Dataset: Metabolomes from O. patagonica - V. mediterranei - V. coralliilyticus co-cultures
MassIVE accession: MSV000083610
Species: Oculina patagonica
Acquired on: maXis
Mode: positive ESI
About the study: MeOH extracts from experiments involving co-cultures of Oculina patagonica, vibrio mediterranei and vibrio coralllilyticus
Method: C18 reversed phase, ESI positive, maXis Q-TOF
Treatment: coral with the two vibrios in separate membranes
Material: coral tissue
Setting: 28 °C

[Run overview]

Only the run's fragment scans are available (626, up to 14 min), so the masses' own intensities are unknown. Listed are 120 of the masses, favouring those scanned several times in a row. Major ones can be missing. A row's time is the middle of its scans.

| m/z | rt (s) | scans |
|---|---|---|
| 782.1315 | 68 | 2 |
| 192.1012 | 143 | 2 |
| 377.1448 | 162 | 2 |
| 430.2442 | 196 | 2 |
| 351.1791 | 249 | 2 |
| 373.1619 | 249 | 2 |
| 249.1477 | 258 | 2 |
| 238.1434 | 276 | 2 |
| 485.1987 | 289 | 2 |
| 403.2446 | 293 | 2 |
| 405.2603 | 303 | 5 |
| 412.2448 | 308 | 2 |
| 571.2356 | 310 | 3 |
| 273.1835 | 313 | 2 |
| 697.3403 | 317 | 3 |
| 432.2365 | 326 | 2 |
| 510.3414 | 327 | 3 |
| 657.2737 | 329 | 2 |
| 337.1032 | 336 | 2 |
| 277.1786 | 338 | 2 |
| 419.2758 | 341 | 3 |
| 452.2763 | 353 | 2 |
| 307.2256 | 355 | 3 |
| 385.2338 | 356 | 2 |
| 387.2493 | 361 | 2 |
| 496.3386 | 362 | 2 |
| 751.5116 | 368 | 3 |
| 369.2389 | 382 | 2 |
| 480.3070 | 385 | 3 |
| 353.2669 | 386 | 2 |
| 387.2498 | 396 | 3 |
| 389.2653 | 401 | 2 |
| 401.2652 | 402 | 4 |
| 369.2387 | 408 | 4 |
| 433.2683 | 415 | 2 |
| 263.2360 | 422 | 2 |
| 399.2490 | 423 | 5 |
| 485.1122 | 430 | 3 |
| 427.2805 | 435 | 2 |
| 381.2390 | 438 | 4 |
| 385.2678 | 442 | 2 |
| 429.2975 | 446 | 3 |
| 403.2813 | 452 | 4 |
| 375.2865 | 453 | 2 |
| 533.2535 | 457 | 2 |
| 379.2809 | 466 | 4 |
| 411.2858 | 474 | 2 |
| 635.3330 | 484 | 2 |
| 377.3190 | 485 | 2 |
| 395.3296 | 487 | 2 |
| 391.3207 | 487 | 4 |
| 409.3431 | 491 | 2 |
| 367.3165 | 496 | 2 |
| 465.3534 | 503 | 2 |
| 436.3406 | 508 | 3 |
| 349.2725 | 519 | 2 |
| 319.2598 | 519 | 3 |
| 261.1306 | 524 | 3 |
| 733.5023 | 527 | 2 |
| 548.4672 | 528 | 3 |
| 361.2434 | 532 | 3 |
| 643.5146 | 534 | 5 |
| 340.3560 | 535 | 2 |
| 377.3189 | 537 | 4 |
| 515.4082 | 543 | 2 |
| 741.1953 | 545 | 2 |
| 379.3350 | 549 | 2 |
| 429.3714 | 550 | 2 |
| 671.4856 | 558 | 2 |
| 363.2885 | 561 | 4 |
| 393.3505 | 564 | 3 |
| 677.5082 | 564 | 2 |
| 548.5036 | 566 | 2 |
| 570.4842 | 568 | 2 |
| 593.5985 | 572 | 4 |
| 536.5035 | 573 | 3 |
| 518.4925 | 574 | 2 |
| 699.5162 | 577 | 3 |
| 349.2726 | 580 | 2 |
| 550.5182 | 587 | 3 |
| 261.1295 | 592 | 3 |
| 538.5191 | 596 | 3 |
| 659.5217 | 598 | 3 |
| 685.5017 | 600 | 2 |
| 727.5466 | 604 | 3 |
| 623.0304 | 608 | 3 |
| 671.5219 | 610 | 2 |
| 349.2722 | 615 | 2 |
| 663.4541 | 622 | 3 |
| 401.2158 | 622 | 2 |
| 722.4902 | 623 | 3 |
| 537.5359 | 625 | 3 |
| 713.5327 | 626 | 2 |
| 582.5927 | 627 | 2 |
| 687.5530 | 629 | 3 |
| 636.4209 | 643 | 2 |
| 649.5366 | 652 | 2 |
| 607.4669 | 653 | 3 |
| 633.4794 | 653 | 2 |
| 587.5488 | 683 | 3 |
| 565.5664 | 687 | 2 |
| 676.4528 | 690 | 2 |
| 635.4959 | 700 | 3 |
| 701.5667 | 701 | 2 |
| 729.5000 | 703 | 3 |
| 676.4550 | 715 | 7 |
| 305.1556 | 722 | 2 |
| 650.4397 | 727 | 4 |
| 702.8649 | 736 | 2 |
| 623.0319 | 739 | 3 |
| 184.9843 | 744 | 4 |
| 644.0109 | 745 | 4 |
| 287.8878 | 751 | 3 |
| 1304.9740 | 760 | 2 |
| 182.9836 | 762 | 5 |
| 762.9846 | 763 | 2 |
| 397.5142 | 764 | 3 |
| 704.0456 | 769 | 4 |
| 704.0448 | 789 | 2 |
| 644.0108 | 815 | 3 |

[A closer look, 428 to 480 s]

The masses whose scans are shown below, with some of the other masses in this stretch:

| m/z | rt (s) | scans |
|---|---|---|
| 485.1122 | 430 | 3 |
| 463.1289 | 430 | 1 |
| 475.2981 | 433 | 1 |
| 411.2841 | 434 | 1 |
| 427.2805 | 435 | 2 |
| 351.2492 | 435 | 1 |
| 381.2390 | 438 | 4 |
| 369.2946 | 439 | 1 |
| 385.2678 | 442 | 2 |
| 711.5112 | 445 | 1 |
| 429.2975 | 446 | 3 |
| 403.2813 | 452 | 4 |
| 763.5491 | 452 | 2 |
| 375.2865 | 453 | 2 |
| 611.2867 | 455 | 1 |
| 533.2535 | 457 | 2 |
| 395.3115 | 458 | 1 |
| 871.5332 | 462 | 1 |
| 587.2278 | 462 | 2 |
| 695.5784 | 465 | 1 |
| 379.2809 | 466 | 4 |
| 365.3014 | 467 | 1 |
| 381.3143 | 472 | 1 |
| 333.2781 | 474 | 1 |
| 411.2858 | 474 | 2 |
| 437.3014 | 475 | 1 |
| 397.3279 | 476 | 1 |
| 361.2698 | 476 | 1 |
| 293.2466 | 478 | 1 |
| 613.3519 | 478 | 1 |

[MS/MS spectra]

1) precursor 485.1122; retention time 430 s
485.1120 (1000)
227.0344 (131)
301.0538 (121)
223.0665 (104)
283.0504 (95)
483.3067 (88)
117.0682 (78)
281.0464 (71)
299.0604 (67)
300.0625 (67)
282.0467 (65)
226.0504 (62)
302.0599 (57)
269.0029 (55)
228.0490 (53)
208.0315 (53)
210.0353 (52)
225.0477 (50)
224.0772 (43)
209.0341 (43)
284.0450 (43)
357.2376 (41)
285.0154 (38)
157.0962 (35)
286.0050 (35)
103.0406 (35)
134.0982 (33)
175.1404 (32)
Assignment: The ion is C23H21F3N2NaO3S+. Another ion of the same compound would help confirm this. Confidence 0.90.
Peak formulas, by exact mass: 485.1120: C23H21F3N2NaO3S+ precursor | 134.0982: C6H13FNO+

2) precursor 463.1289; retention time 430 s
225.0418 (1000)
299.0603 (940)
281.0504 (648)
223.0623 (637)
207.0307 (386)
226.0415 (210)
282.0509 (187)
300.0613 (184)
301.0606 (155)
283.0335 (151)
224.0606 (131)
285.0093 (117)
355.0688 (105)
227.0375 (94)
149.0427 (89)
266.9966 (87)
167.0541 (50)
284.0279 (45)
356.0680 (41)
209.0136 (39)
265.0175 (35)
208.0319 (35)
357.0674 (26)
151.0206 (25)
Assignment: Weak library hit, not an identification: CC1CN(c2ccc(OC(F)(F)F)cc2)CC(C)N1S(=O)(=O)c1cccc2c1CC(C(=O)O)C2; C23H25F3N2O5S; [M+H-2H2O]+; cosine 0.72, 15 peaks.

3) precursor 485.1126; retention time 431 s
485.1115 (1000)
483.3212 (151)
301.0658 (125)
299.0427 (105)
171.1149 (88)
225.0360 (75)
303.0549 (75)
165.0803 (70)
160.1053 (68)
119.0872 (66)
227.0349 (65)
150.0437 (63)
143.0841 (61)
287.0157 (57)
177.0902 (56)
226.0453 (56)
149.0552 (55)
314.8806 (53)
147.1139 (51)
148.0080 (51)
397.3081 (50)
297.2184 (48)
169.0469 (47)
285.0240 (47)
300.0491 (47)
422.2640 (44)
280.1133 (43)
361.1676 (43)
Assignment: The ion is C23H21F3N2NaO3S+. Another ion of the same compound would help confirm this. Confidence 0.90.
Peak formulas, by exact mass: 485.1115: C23H21F3N2NaO3S+ precursor | 165.0803: C7H11FN2Na+ | 119.0872: C6H12FO+

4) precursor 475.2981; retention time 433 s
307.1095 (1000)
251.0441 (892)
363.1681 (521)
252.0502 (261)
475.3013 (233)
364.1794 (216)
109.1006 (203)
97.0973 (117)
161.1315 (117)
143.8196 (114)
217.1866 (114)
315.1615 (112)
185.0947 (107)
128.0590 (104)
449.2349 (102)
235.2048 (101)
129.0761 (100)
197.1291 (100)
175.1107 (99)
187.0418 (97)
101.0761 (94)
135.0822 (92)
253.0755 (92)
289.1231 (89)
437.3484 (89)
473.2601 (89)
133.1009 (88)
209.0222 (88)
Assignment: The ion is C28H44O4P+. A better scan would help confirm this.

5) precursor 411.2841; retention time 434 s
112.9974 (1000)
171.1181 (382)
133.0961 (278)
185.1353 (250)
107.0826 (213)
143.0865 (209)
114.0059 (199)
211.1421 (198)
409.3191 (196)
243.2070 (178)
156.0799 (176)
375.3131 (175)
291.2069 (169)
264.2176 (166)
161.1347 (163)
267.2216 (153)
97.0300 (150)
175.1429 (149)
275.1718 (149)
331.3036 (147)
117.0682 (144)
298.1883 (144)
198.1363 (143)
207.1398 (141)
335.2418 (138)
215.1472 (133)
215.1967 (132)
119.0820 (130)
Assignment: By mass alone: 171.1181 C13H15+, 143.0865 C11H11+, 133.0961 C5H13N2O2+. Candidate ion formulas, none certain: C22H39N2O5+ 0.20.

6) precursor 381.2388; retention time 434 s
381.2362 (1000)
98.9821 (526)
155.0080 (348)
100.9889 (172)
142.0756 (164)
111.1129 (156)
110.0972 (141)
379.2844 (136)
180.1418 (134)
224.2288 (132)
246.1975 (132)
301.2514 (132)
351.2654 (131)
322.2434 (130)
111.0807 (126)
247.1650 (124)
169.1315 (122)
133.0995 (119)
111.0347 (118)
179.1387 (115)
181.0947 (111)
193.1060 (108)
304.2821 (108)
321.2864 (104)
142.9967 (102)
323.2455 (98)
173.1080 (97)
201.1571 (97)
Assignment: By mass alone: 142.9967 C5H3O5+, 110.0972 C7H12N+.

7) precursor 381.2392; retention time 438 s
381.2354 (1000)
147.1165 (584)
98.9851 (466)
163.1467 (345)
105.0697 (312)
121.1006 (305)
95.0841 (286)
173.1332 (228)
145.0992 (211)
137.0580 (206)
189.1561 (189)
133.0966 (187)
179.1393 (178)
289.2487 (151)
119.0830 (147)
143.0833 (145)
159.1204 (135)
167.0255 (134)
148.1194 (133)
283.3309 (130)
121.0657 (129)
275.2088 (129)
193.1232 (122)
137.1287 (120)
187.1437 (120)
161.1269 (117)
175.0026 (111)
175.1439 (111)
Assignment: By mass alone: 173.1332 C13H17+, 133.0966 C5H13N2O2+, 121.0657 C8H9O+, 105.0697 C8H9+. Candidate ion formulas, none certain: C19H30N6NaO+ 0.24.

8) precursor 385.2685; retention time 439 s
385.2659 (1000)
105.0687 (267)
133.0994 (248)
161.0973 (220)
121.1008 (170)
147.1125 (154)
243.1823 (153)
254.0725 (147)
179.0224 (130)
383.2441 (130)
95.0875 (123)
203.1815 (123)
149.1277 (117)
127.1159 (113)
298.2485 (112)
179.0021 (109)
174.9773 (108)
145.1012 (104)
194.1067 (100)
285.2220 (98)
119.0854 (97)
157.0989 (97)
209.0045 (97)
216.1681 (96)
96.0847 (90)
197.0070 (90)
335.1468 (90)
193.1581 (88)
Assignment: By mass alone: 149.1277 C6H17N2O2+, 145.1012 C11H13+, 119.0854 C9H11+.

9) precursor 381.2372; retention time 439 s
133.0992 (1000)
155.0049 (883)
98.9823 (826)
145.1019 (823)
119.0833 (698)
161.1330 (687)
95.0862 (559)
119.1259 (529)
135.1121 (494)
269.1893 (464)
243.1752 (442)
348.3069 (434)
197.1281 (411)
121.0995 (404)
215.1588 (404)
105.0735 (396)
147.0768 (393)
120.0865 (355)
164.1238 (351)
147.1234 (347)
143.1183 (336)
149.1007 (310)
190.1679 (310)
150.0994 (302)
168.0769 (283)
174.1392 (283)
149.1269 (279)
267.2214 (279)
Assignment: By mass alone: 161.1330 C12H17+, 147.1234 C5H15N4O+, 145.1019 C11H13+, 135.1121 C5H15N2O2+, 95.0862 C7H11+.

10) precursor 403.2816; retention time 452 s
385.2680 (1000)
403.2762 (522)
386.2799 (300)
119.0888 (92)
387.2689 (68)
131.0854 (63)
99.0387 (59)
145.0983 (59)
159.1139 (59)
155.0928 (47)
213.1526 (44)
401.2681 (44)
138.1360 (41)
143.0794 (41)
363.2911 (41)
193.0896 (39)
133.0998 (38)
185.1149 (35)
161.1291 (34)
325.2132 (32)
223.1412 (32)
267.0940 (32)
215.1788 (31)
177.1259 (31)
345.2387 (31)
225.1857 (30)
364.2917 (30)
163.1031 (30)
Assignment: By mass alone: 131.0854 C10H11+. Candidate ion formulas, none certain: C20H39N2O6+ 0.27.

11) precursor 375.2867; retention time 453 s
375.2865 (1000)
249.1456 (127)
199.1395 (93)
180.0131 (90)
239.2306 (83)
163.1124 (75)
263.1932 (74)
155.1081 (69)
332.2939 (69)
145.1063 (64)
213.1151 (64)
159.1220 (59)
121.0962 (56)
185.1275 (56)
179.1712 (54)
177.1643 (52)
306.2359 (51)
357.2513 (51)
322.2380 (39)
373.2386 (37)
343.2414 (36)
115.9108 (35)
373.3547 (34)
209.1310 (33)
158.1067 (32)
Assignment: By mass alone: 155.1081 C9H15O2+, 121.0962 C4H13N2O2+.

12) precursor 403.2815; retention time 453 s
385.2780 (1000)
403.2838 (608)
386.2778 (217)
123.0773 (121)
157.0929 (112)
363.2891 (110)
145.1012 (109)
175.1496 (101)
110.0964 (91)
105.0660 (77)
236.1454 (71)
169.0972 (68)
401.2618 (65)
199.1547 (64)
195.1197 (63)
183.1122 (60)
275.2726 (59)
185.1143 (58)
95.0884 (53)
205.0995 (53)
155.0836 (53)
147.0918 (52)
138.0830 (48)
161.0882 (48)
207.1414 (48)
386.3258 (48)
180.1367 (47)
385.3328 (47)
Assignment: Tentative composition C23H40NaO4+.

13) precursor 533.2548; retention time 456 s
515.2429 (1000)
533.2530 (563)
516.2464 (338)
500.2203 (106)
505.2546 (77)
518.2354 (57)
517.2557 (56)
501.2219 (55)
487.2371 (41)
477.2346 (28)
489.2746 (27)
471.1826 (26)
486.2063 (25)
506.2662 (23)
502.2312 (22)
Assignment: Tentative composition C33H33N4O3+. Confidence 0.60.
Peak formulas, by exact mass: 533.2530: C33H33N4O3+ precursor | 515.2429: C33H31N4O2+

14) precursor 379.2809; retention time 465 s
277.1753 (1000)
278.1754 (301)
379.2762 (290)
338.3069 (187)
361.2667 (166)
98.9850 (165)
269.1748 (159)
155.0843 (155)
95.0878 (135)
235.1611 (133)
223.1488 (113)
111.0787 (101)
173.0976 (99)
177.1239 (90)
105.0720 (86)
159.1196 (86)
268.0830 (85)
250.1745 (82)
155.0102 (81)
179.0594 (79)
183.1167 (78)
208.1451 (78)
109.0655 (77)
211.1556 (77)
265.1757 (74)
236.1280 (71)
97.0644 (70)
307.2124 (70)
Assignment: Candidate ion formulas, none certain: C18H39N2O6+ 0.22.

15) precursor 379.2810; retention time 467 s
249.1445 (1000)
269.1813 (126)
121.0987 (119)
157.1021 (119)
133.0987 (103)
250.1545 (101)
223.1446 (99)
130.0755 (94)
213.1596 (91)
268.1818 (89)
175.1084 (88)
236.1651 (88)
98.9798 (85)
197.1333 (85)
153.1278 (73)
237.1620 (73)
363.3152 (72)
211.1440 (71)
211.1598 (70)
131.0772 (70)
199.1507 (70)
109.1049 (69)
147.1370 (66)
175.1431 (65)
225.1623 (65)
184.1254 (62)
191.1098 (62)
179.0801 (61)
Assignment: By mass alone: 157.1021 C12H13+, 147.1370 C8H19O2+.

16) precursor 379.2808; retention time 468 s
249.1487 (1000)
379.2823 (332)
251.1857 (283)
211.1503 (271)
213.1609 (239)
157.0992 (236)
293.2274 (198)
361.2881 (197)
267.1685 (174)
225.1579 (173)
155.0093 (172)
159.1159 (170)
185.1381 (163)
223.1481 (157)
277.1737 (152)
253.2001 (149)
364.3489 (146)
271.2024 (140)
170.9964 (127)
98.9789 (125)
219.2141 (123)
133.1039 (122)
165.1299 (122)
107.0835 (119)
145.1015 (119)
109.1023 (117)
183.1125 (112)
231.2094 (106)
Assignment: By mass alone: 145.1015 C11H13+, 109.1023 C8H13+.

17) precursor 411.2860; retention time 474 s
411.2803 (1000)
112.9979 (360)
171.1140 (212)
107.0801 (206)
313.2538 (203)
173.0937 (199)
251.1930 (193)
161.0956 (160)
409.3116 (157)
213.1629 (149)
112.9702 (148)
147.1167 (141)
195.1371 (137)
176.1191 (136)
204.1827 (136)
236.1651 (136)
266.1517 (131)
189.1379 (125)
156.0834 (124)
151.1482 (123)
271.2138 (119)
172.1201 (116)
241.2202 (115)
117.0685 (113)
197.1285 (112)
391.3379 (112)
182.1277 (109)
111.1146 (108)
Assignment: By mass alone: 151.1482 C11H19+, 147.1167 C11H15+.

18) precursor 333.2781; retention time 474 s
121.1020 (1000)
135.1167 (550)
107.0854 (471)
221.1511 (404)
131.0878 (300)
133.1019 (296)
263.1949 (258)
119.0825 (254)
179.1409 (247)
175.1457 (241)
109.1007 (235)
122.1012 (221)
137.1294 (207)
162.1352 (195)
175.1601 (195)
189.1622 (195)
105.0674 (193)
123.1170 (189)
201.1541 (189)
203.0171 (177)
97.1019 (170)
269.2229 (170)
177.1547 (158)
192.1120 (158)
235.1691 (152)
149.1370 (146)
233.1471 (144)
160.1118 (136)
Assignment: The ion is C22H37O2+. Much of the strong signal is not assigned to this ion.

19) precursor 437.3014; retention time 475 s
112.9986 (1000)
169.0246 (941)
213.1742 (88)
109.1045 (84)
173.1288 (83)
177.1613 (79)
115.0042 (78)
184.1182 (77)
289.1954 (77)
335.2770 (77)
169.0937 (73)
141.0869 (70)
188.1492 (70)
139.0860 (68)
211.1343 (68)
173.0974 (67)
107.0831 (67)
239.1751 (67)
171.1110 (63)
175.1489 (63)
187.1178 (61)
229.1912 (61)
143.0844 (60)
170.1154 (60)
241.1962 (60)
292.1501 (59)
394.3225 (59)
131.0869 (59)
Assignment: By mass alone: 131.0869 C10H11+.

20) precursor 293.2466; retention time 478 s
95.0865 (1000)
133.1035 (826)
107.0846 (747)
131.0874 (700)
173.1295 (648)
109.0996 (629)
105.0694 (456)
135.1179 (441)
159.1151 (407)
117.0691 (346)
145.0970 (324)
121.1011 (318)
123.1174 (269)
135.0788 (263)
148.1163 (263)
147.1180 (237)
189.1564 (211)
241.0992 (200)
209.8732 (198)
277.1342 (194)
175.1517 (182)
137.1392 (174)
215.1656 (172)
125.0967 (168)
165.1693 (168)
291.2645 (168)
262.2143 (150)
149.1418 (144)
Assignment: The ion is C19H33O2+. Much of the strong signal is not assigned to this ion.

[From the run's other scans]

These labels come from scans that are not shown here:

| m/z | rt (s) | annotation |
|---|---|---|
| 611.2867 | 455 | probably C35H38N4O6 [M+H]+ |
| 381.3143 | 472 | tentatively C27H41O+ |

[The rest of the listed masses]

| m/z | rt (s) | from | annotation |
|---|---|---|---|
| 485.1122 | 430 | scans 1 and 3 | probably C23H21F3N2NaO3S+ |
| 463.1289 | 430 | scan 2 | unassigned |
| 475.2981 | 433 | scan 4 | probably C28H44O4P+ |
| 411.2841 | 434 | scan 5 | unassigned |
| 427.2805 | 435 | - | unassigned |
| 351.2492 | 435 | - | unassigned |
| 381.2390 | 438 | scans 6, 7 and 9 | unassigned |
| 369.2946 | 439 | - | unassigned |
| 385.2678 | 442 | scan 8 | unassigned |
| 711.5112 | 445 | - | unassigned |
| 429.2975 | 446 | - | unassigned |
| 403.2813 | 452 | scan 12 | tentatively C23H40NaO4+ |
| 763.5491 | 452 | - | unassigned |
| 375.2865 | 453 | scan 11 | unassigned |
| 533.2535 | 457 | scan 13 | tentatively C33H33N4O3+ |
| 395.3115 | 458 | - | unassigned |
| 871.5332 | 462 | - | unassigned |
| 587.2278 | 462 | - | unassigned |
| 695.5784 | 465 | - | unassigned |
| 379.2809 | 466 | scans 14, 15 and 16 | unassigned |
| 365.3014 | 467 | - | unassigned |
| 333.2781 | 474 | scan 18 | probably C22H37O2+ (the spectrum may be mixed) |
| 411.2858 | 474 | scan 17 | unassigned |
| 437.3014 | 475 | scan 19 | unassigned |
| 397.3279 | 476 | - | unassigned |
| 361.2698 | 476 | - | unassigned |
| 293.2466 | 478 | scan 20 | probably C19H33O2+ (the spectrum may be mixed) |
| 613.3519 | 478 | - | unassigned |